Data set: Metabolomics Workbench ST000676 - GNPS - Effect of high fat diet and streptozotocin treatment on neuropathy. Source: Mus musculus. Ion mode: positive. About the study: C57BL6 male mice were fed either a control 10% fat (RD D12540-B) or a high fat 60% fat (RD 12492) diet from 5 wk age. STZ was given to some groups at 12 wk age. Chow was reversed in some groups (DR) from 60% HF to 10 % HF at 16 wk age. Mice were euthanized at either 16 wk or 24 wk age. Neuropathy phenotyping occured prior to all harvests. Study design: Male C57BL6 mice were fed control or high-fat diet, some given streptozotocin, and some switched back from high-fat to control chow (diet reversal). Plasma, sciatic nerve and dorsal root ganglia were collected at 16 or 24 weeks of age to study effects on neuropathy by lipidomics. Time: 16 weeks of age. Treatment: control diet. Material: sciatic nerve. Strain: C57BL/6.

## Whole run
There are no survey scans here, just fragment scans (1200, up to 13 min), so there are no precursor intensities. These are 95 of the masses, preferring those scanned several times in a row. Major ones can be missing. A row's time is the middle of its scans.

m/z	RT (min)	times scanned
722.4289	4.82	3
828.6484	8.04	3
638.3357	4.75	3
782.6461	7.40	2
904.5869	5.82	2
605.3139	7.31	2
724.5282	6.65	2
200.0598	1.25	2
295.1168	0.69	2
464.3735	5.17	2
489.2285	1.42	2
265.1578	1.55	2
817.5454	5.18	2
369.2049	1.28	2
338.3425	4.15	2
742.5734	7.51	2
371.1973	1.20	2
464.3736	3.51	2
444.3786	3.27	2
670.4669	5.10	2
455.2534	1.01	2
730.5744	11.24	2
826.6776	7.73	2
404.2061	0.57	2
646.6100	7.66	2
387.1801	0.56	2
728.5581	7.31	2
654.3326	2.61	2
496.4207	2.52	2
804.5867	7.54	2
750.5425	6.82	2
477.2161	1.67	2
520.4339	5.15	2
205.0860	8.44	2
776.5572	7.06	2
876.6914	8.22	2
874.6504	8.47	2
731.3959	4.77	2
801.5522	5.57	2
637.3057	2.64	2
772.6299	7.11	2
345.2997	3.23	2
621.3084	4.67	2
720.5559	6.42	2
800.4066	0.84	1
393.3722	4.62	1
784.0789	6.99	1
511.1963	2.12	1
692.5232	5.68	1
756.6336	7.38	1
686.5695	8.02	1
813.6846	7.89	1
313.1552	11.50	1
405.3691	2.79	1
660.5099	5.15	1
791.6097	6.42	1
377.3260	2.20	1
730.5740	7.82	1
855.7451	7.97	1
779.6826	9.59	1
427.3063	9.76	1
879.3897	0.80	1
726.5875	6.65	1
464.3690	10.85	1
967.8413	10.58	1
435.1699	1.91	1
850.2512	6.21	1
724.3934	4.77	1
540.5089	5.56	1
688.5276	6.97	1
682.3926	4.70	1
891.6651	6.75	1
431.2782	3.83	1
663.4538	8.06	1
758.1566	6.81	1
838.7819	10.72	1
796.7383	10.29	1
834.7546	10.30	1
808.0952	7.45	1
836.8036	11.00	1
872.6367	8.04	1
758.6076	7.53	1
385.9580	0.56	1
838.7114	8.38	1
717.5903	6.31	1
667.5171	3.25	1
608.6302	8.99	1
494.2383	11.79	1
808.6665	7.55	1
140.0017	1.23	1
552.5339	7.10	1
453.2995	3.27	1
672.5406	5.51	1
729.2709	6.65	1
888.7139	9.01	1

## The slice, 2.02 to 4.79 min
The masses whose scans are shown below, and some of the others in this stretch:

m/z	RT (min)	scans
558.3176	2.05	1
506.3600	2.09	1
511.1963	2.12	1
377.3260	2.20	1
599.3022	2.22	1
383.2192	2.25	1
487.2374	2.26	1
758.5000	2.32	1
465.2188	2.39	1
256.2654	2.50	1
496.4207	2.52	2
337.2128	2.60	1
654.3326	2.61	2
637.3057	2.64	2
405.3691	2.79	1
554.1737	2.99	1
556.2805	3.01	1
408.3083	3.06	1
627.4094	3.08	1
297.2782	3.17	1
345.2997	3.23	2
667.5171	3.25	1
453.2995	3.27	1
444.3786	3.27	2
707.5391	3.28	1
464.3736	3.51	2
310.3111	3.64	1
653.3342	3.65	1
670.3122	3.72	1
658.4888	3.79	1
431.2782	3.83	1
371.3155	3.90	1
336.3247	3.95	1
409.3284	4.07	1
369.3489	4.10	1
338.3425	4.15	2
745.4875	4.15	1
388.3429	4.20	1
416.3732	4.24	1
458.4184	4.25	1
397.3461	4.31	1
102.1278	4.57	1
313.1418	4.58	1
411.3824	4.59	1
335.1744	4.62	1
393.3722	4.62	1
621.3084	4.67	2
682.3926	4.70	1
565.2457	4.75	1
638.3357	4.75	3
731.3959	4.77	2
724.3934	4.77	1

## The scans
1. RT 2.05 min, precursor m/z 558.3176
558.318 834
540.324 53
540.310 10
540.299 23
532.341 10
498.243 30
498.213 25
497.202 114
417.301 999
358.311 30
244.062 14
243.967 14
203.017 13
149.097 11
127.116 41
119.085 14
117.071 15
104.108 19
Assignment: Composition C28H49NO8P+; not identified further. A better scan would help confirm this.
Annotated peaks: m/z 417.301 C26H41O4+ loss of C2H8NO4P; m/z 558.318 C28H49NO8P+ precursor

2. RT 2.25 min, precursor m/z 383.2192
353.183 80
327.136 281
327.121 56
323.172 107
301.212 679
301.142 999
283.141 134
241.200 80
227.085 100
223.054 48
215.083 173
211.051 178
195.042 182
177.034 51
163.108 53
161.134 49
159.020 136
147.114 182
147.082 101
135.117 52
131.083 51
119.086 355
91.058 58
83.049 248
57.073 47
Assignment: Tentative composition C22H32NaO4+. Another ion of the same compound would help confirm this.
Annotated peaks: m/z 83.049 C5H7O+; m/z 119.086 C9H11+; m/z 135.117 C10H15+; m/z 163.108 C9H16NaO+; m/z 195.042 C11H8NaO2+ loss of C11H24O2; m/z 301.212 C18H30NaO2+ loss of C4H2O2

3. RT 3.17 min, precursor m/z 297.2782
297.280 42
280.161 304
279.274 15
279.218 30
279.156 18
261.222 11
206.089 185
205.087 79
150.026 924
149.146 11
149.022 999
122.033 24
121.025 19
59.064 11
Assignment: Tentative composition C19H37O2+. Another ion of the same compound would help confirm this. Some main peaks are unassigned, so the spectrum may be mixed.

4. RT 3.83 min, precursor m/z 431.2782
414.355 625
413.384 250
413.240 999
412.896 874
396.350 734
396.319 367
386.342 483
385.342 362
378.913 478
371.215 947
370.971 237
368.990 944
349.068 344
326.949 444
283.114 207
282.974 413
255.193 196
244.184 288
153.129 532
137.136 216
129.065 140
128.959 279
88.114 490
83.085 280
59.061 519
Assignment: By mass alone: 83.085 C6H11+, 59.061 C2H7N2+.

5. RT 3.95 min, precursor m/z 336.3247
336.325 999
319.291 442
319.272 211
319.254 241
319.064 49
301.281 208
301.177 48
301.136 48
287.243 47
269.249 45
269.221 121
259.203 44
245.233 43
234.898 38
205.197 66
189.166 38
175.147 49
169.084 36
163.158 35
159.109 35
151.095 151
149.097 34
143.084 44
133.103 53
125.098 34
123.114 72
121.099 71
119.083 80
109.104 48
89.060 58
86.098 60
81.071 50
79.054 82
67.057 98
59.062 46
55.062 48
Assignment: Composition C22H42NO+; not identified further. A better scan would help confirm this.

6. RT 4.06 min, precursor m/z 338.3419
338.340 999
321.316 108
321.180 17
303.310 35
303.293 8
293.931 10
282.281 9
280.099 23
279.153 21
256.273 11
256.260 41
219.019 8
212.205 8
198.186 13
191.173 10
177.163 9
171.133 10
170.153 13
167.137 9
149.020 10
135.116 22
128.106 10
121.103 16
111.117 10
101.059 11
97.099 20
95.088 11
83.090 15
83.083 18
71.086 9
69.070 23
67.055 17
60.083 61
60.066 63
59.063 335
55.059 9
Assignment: Composition C22H44NO+; not identified further. A better scan would help confirm this.

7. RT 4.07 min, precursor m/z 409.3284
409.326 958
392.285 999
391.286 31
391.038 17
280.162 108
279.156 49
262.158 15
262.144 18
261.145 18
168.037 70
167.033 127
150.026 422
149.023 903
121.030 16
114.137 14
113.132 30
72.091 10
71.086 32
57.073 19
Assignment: Tentative composition C23H46NaO4+. Another ion of the same compound would help confirm this.

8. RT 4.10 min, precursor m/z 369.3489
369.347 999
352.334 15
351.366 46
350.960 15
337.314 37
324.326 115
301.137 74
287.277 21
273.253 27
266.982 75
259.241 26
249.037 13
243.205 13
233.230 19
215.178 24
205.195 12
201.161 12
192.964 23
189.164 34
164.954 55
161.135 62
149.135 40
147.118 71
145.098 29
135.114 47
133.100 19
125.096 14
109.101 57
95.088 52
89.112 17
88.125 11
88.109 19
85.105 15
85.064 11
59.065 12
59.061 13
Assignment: By mass alone: 109.101 C8H13+, 59.061 C2H7N2+.

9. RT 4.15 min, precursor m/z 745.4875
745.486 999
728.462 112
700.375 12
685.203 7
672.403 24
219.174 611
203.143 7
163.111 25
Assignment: [M+NH4]+ of C44H61N3O6; best candidate, uncertain: CC(C)(C)c1cc(Cn2c(=O)n(Cc3cc(C(C)(C)C)c(O)c(C(C)(C)C)c3)c(=O)n(Cc3cc(C(C)(C)C)c(O)c(C(C)(C)C)c3)c2=O)ccc1O.
Chance of each structure for C44H61N3O6 [M+NH4]+: 67% CC(C)(C)c1cc(Cn2c(=O)n(Cc3cc(C(C)(C)C)c(O)c(C(C)(C)C)c3)c(=O)n(Cc3cc(C(C)(C)C)c(O)c(C(C)(C)C)c3)c2=O)ccc1O; 33% something else
Annotated peaks: m/z 163.111 C11H15O+; m/z 219.174 C15H23O+; m/z 728.462 C44H62N3O6+ loss of NH3; m/z 745.486 C44H65N4O6+ precursor

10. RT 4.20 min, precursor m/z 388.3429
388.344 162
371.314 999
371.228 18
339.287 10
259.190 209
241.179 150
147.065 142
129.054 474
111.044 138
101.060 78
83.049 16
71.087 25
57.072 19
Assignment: [M+NH4]+ of C22H42O4, probably Di(2-ethylhexyl) adipate, CCCCC(CC)COC(=O)CCCCC(=O)OCC(CC)CCCC. Class: Fatty Acyls.
Chance of each structure for C22H42O4 [M+NH4]+: 85% Di(2-ethylhexyl) adipate, CCCCC(CC)COC(=O)CCCCC(=O)OCC(CC)CCCC; 7% Dioctyl adipate, CCCCCCCCOC(=O)CCCCC(=O)OCCCCCCCC; 8% something else
Annotated peaks: m/z 101.060 C5H9O2+; m/z 111.044 C6H7O2+; m/z 129.054 C6H9O3+; m/z 147.065 C6H11O4+; m/z 259.190 C14H27O4+ (piece *OC(=O)CCCCC(=O)OCC(CC)CCCC); m/z 371.314 C22H43O4+ loss of NH3; m/z 388.344 C22H46NO4+ precursor

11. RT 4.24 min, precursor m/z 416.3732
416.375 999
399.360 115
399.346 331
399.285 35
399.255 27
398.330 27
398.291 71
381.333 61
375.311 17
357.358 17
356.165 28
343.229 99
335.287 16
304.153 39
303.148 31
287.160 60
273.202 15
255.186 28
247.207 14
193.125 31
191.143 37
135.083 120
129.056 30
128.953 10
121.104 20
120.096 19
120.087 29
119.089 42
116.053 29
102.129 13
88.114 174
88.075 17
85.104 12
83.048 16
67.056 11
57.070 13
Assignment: Composition C24H50NO4+; not identified further.

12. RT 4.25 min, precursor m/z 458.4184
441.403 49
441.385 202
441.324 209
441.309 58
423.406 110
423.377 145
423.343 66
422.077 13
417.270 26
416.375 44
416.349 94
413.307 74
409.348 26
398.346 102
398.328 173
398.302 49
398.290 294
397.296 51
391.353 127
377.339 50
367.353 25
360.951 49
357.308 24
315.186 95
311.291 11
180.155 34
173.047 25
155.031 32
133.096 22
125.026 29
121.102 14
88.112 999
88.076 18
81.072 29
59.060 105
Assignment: By mass alone: 88.112 C5H14N+, 59.060 C2H7N2+.

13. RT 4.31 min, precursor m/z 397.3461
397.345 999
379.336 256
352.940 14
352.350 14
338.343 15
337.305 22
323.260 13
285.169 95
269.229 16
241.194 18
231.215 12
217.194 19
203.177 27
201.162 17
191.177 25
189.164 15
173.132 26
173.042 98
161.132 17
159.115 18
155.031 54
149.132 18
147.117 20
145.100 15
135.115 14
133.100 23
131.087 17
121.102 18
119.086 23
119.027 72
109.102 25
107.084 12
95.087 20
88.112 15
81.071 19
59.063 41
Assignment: Tentative composition C28H45O+. A better scan would help confirm this.

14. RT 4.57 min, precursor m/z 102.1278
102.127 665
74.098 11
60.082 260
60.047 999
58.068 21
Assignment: Tentative composition C6H16N+.

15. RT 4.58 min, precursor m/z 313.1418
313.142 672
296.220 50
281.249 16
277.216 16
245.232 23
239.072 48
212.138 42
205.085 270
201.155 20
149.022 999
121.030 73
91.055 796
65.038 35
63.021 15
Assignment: Likely Benzyl butyl phthalate, CCCCOC(=O)c1ccccc1C(=O)OCc1ccccc1 or a close isomer (C19H20O4, [M+H]+). Class: Benzene and substituted derivatives.
Annotated peaks: m/z 91.055 C7H7+; m/z 149.022 C8H5O3+ loss of C11H16O; m/z 205.085 C12H13O3+ loss of C7H8O; m/z 239.072 C15H11O3+ loss of C4H10O; m/z 313.142 C19H21O4+ precursor

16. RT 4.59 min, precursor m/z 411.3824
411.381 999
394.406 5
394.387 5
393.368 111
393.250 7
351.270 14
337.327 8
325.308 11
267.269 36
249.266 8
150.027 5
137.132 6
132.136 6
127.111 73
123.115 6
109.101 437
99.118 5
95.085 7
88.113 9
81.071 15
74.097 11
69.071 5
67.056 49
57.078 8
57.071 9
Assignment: Composition C26H51O3+; not identified further. A better scan would help confirm this.
Annotated peaks: m/z 109.101 C8H13+; m/z 127.111 C8H15O+; m/z 267.269 C18H35O+ loss of C8H16O2; m/z 411.381 C26H51O3+ precursor

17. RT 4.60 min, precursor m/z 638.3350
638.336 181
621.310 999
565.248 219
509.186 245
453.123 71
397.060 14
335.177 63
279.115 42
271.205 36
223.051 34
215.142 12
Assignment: Tentative composition C33H54NO7P2+.
Chance of each structure for C33H50O7P2 [M+NH4]+: 39% CC(C)(C)c1ccc(OP2OCC3(CO2)COP(=O)(Oc2ccc(C(C)(C)C)cc2C(C)(C)C)OC3)c(C(C)(C)C)c1; 61% something else
Annotated peaks: m/z 453.123 C21H27O7P2+ loss of C12H27N; m/z 509.186 C25H35O7P2+ loss of C8H19N; m/z 565.248 C29H43O7P2+ loss of C4H11N; m/z 621.310 C33H51O7P2+ loss of NH3; m/z 638.336 C33H54NO7P2+ precursor

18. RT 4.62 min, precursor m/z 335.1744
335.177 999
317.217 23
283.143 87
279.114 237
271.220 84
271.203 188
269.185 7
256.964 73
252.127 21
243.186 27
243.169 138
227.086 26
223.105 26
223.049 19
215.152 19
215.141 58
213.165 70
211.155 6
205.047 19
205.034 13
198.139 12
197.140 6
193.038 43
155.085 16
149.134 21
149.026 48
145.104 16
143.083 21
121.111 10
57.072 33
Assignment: Tentative composition C21H23N2O2+.

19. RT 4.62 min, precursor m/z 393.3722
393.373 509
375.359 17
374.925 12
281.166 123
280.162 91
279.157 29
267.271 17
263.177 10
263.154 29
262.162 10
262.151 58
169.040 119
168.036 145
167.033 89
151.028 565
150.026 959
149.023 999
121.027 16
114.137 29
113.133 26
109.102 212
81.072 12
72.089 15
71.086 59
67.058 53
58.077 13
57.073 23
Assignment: Tentative composition C26H49O2+. Another ion of the same compound would help confirm this. Some main peaks are unassigned, so the spectrum may be mixed.

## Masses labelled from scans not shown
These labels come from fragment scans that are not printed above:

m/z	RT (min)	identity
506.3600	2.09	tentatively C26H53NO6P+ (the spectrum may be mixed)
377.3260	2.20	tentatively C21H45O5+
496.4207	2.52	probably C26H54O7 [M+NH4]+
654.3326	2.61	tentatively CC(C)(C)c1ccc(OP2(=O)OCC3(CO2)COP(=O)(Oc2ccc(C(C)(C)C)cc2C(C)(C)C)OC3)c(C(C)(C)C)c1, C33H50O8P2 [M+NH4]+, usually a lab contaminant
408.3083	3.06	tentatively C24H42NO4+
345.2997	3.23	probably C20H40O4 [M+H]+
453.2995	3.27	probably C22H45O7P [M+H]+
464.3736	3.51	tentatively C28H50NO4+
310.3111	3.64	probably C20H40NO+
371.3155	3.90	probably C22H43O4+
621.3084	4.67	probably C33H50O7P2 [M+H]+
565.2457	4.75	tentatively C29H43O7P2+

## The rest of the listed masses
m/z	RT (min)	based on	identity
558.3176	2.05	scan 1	probably C28H49NO8P+
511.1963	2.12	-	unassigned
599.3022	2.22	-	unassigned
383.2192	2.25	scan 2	tentatively C22H32NaO4+
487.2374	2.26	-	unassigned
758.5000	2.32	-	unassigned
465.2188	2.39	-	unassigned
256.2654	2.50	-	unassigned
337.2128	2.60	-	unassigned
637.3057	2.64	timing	probably [M+H]+ of the molecule that gives 654.3326 (C33H50O8P2), usually a lab contaminant
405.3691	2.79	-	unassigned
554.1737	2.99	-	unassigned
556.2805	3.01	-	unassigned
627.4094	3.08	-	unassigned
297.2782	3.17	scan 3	tentatively C19H37O2+ (the spectrum may be mixed)
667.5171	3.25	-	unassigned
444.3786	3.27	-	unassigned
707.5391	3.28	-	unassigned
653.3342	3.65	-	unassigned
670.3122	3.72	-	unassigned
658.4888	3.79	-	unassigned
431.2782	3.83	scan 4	unassigned
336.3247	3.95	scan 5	probably C22H42NO+
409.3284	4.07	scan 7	tentatively C23H46NaO4+
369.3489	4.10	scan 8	unassigned
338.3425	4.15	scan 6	probably C22H44NO+
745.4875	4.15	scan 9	tentatively CC(C)(C)c1cc(Cn2c(=O)n(Cc3cc(C(C)(C)C)c(O)c(C(C)(C)C)c3)c(=O)n(Cc3cc(C(C)(C)C)c(O)c(C(C)(C)C)c3)c2=O)ccc1O, C44H61N3O6 [M+NH4]+, usually a lab contaminant
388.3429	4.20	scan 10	likely Di(2-ethylhexyl) adipate, C22H42O4 [M+NH4]+, usually a lab contaminant
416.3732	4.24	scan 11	probably C24H50NO4+
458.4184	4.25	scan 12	unassigned
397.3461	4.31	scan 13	tentatively C28H45O+
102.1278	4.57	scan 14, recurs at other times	tentatively C6H16N+ (perhaps background, or a peak's tail)
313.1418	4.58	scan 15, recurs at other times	likely Benzyl butyl phthalate or an isomer, C19H20O4 [M+H]+, usually a lab contaminant (perhaps background, or a peak's tail)
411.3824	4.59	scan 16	probably C26H51O3+
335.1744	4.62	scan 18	tentatively C21H23N2O2+
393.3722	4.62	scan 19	tentatively C26H49O2+ (the spectrum may be mixed)
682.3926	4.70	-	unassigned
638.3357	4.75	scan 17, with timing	probably [M+NH4]+ of the molecule that gives 621.3084 (C33H50O7P2)
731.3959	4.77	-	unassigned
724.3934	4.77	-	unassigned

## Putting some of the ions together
- At 2.61 min, 2 masses probably come from one molecule, tentatively CC(C)(C)c1ccc(OP2(=O)OCC3(CO2)COP(=O)(Oc2ccc(C(C)(C)C)cc2C(C)(C)C)OC3)c(C(C)(C)C)c1 (C33H50O8P2), usually a lab contaminant: 654.3326 [M+NH4]+ and 637.3057 [M+H]+.
- At 4.67 min, 2 masses probably come from one molecule, C33H50O7P2: 621.3084 [M+H]+ and 638.3357 [M+NH4]+.